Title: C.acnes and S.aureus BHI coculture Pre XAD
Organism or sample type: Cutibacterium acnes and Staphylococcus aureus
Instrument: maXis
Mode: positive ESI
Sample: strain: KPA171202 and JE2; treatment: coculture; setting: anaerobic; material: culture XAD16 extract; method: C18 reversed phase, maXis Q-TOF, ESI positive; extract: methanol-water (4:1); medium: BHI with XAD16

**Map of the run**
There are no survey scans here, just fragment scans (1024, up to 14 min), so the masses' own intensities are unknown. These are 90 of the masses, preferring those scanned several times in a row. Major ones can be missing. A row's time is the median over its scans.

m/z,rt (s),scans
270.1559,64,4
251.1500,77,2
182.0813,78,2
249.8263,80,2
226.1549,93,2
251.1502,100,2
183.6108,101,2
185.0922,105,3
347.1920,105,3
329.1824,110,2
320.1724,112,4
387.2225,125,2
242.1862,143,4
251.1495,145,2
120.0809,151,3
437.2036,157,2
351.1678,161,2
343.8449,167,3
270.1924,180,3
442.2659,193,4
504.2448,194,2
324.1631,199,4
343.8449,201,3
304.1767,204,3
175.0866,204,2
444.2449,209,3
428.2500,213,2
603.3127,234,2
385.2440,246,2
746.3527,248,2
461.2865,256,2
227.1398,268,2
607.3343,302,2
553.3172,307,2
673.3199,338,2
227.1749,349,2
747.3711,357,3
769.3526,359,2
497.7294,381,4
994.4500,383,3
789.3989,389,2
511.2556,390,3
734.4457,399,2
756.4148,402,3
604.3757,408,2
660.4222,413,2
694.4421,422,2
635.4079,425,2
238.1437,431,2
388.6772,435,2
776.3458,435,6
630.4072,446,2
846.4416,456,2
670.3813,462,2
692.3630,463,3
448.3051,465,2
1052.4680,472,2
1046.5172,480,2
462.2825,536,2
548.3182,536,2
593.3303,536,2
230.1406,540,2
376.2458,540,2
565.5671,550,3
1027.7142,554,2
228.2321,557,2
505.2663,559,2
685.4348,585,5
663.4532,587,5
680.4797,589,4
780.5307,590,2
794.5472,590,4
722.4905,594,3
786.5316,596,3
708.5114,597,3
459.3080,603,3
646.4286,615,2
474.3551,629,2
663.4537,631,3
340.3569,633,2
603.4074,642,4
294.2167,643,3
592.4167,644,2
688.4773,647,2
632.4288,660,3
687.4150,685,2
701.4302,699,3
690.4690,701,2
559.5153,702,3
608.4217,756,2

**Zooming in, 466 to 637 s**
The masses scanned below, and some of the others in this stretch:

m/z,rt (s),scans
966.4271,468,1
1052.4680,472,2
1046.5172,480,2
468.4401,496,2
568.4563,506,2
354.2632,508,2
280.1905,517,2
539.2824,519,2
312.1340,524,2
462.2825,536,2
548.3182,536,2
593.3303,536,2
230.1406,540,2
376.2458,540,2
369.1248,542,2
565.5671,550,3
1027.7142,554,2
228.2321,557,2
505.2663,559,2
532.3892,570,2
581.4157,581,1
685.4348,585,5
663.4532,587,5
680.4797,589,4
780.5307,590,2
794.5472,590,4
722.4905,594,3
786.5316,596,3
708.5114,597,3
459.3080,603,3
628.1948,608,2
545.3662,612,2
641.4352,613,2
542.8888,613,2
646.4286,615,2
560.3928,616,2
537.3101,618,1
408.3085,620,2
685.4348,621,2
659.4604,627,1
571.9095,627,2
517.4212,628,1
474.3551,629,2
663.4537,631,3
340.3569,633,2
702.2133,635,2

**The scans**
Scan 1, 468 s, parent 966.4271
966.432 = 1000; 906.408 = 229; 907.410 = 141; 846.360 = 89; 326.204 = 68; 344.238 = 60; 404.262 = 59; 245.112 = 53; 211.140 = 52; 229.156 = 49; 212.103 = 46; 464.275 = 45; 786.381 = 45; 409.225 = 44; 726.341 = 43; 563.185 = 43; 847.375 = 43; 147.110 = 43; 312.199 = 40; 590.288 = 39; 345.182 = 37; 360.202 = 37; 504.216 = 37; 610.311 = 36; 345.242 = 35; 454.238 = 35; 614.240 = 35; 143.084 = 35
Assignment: Mass differences fit C2H4O2 to 906.408.

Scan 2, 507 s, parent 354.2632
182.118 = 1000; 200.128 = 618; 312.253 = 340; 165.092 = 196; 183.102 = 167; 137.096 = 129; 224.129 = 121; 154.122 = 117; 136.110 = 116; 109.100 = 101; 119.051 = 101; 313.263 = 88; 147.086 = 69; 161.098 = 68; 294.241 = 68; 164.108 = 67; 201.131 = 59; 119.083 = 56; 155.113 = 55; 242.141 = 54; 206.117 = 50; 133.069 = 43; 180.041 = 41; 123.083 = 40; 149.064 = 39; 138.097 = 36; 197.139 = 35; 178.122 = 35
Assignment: Composition C20H36NO4+; not identified further. This scan alone may not settle the call.
Annotated peaks: 109.100 = C8H13+; 137.096 = C9H13O+; 154.122 = C9H16NO+; 164.108 = C10H14NO+; 182.118 = C10H16NO2+; 183.102 = C10H15O3+; 200.128 = C10H18NO3+; 312.253 = C18H34NO3+

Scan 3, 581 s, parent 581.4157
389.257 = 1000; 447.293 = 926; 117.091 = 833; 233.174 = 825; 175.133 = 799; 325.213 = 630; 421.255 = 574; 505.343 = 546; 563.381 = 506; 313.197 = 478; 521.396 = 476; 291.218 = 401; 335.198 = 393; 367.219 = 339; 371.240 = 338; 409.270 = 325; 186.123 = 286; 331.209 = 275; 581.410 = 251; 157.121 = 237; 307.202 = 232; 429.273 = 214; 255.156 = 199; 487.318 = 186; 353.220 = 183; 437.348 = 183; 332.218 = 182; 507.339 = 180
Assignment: Mass differences fit C2H4O2 to 521.396. Low-mass fragments fit 117.091 C6H13O2+.

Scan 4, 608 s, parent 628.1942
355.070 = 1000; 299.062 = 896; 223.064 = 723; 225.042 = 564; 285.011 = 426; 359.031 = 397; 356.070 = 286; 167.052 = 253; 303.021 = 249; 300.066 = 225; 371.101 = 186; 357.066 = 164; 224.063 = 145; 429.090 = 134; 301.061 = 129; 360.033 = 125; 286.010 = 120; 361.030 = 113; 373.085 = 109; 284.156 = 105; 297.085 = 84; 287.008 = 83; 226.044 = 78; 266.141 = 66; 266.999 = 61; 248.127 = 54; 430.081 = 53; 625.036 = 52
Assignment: Likely siloxane background ion.

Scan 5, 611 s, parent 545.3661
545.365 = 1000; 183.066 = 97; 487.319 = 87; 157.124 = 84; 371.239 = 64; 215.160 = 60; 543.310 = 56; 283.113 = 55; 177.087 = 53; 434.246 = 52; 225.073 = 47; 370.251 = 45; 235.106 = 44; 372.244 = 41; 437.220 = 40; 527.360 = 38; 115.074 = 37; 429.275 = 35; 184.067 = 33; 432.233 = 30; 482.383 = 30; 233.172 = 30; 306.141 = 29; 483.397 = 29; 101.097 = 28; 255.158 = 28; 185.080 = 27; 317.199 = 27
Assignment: Ion formula probably C27H54NaO9+. Another ion of the same compound would help confirm this.

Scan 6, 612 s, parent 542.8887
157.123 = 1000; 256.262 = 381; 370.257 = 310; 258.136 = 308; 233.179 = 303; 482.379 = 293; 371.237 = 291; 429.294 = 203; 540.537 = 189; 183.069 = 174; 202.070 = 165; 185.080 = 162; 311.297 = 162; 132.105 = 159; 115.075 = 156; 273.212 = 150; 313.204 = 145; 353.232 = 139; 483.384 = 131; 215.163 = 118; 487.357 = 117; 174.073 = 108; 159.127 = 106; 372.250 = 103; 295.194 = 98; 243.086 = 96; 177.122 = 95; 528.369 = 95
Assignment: Low-mass fragments fit 157.123 C9H17O2+, 115.075 C6H11O2+.

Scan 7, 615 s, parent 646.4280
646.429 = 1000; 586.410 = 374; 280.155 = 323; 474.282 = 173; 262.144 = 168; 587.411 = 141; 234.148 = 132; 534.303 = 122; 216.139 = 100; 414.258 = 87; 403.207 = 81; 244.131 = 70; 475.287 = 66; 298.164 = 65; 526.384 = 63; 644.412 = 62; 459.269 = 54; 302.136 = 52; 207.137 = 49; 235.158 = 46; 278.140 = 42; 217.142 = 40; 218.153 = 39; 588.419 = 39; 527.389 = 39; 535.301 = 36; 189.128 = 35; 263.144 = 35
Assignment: Ion formula probably C35H61NNaO8+.
Annotated peaks: 189.128 = C13H17O+; 207.137 = C13H19O2+; 218.153 = C14H20NO+; 234.148 = C14H20NO2+; 244.131 = C13H19NNaO2+; 262.144 = C15H20NO3+; 278.140 = C15H20NO4+; 280.155 = C15H22NO4+; 298.164 = C15H24NO5+; 302.136 = C15H21NNaO4+; 474.282 = C25H41NNaO6+; 534.303 = C27H45NNaO8+; 646.429 = precursor

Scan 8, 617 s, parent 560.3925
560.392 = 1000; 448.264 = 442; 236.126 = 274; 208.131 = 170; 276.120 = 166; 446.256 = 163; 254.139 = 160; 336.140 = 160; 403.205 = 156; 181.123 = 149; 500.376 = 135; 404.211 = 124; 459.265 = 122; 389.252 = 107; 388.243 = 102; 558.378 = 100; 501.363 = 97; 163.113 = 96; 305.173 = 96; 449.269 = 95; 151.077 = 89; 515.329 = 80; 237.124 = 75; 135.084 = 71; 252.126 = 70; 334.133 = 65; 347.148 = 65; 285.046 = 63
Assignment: Ion formula probably C31H55NNaO6+. This scan alone may not settle the call.

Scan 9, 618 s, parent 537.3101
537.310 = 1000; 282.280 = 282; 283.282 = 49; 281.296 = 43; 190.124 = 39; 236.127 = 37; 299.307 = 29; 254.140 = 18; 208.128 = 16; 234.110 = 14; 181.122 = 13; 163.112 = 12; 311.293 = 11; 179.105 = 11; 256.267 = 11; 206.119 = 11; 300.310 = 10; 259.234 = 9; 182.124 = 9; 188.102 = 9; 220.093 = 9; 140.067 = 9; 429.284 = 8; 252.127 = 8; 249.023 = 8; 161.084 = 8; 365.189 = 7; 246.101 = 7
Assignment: Ion formula probably C31H47NaO4P+. Another ion of the same compound would help confirm this.

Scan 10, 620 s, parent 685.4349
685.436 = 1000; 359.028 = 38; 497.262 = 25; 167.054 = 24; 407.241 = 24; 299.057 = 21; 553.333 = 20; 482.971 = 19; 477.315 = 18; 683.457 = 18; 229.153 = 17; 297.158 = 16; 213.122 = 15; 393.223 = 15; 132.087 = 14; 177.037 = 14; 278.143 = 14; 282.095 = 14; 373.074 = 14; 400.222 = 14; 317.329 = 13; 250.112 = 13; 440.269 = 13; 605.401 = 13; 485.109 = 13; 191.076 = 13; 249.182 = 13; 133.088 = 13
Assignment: Ion formula probably C42H63NaO4P+. Another ion of the same compound would help confirm this.

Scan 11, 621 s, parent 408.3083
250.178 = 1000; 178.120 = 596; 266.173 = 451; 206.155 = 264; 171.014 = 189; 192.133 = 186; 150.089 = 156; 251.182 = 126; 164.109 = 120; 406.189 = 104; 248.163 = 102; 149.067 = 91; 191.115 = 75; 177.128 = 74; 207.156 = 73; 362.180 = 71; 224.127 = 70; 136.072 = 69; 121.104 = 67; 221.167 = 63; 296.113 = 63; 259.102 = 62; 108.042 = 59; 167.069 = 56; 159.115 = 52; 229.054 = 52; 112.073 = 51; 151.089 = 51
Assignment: Ion formula probably C22H43NNaO4+.
Annotated peaks: 108.042 = C4H7NNaO+; 112.073 = C4H11NNaO+; 150.089 = C7H13NNaO+; 177.128 = C12H17O+; 178.120 = C9H17NNaO+; 206.155 = C13H20NO+; 248.163 = C13H23NNaO2+; 250.178 = C13H25NNaO2+; 266.173 = C13H25NNaO3+

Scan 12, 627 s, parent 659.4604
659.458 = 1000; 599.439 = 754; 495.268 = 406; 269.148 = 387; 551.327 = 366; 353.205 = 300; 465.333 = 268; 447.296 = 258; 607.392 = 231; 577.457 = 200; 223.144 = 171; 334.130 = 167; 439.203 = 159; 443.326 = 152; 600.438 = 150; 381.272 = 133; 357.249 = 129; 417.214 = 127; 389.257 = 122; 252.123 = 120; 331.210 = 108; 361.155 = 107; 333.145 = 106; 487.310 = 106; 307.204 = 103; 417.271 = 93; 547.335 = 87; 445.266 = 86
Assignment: Mass differences fit C2H4O2 to 599.439.

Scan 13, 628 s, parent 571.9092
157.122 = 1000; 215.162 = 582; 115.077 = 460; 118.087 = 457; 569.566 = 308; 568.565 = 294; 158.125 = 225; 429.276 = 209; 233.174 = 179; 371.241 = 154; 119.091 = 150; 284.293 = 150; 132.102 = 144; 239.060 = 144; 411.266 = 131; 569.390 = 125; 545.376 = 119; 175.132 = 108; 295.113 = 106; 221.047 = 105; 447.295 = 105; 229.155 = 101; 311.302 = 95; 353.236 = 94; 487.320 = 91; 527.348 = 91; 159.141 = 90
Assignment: Low-mass fragments fit 157.122 C9H17O2+, 132.102 C6H14NO2+.

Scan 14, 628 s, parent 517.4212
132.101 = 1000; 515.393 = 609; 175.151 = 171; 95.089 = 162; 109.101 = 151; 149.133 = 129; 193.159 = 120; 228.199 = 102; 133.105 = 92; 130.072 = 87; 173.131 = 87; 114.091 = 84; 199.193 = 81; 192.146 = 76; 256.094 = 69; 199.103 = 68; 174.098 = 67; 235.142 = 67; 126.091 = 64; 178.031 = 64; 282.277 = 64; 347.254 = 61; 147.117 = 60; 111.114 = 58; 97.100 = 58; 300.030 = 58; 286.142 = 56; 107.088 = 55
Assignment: Low-mass fragments fit 147.117 C11H15+, 126.091 C7H12NO+, 114.091 C6H12NO+, 109.101 C8H13+.

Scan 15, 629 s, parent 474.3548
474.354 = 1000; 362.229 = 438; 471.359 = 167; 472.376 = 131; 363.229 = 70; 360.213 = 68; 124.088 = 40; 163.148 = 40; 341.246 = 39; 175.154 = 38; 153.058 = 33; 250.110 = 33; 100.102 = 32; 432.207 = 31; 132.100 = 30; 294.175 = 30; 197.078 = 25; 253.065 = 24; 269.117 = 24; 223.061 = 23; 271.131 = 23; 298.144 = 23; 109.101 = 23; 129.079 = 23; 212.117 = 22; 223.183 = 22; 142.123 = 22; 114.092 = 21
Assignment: Low-mass fragments fit 163.148 C12H19+, 109.101 C8H13+.

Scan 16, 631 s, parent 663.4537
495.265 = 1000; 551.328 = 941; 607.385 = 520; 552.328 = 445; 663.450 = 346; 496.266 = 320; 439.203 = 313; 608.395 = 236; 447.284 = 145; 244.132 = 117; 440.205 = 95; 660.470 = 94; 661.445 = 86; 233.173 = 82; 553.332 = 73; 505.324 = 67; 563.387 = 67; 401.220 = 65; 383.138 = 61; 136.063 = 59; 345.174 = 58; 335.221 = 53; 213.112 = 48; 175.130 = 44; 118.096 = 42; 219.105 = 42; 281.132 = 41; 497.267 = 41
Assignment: [M+H]+ of C42H63O4P, probably Tris(2,4-di-tert-butylphenyl)phosphate, CC(C)(C)c1ccc(OP(=O)(Oc2ccc(C(C)(C)C)cc2C(C)(C)C)Oc2ccc(C(C)(C)C)cc2C(C)(C)C)c(C(C)(C)C)c1. Likely class: Organic phosphoric acids and derivatives.
Annotated peaks: 281.132 = C22H17+; 439.203 = C26H32O4P+; 495.265 = C30H40O4P+; 551.328 = C34H48O4P+; 663.450 = precursor
Chance of each structure for C42H63O4P [M+H]+: Tris(2,4-di-tert-butylphenyl)phosphate, CC(C)(C)c1ccc(OP(=O)(Oc2ccc(C(C)(C)C)cc2C(C)(C)C)Oc2ccc(C(C)(C)C)cc2C(C)(C)C)c(C(C)(C)C)c1 0.80; none of these 0.20

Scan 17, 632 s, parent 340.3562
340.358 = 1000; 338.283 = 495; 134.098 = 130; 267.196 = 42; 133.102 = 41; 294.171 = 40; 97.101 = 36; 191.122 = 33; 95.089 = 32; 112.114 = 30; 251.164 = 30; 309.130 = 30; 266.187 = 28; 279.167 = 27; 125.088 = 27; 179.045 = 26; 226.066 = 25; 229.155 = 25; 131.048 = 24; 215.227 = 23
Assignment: Low-mass fragments fit 133.102 C10H13+, 97.101 C7H13+.

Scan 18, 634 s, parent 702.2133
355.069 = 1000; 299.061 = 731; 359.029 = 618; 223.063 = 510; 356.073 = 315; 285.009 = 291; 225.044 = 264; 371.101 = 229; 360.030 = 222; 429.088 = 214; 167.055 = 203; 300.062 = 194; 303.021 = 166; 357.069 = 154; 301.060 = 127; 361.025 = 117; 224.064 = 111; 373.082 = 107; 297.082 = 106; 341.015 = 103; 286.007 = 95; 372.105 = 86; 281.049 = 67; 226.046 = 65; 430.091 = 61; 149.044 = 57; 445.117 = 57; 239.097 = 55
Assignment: Likely siloxane background ion.

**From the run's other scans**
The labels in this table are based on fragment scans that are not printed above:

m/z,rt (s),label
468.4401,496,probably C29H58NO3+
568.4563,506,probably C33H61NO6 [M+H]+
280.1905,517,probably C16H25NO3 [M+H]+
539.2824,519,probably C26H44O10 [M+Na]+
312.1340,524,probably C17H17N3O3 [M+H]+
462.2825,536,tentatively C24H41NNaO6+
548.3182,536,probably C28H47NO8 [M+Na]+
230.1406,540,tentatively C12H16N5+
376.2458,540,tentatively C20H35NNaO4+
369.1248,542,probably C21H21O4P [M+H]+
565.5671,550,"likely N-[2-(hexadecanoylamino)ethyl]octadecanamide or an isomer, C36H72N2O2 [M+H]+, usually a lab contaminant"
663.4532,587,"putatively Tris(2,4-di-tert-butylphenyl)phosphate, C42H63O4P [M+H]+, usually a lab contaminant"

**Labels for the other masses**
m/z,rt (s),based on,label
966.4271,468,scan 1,not assigned
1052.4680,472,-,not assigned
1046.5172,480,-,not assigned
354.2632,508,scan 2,probably C20H36NO4+
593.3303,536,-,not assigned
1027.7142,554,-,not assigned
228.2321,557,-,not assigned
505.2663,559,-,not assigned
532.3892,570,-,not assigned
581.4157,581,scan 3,not assigned
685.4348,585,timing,"probably [M+Na]+ of the molecule that gives 663.4532 (putatively Tris(2,4-di-tert-butylphenyl)phosphate), usually a lab contaminant"
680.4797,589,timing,"probably [M+NH4]+ of the molecule that gives 663.4532 (putatively Tris(2,4-di-tert-butylphenyl)phosphate), usually a lab contaminant"
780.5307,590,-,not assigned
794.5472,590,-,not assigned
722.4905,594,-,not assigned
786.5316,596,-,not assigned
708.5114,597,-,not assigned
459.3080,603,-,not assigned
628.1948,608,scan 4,probably a siloxane background ion
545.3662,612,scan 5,tentatively C27H54NaO9+
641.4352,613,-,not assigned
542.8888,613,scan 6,not assigned
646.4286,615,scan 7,tentatively C35H61NNaO8+
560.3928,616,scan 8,tentatively C31H55NNaO6+
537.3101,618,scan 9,tentatively C31H47NaO4P+
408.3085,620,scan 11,tentatively C22H43NNaO4+
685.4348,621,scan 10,tentatively C42H63NaO4P+
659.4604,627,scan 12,not assigned
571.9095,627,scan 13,not assigned
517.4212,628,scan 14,not assigned
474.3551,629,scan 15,not assigned
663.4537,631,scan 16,"likely Tris(2,4-di-tert-butylphenyl)phosphate, C42H63O4P [M+H]+, usually a lab contaminant"
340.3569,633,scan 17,not assigned
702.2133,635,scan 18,probably a siloxane background ion

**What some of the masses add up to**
- At 587 s, 3 masses probably come from one molecule, putatively Tris(2,4-di-tert-butylphenyl)phosphate (C42H63O4P), usually a lab contaminant: 663.4532 [M+H]+, 685.4348 [M+Na]+ and 680.4797 [M+NH4]+.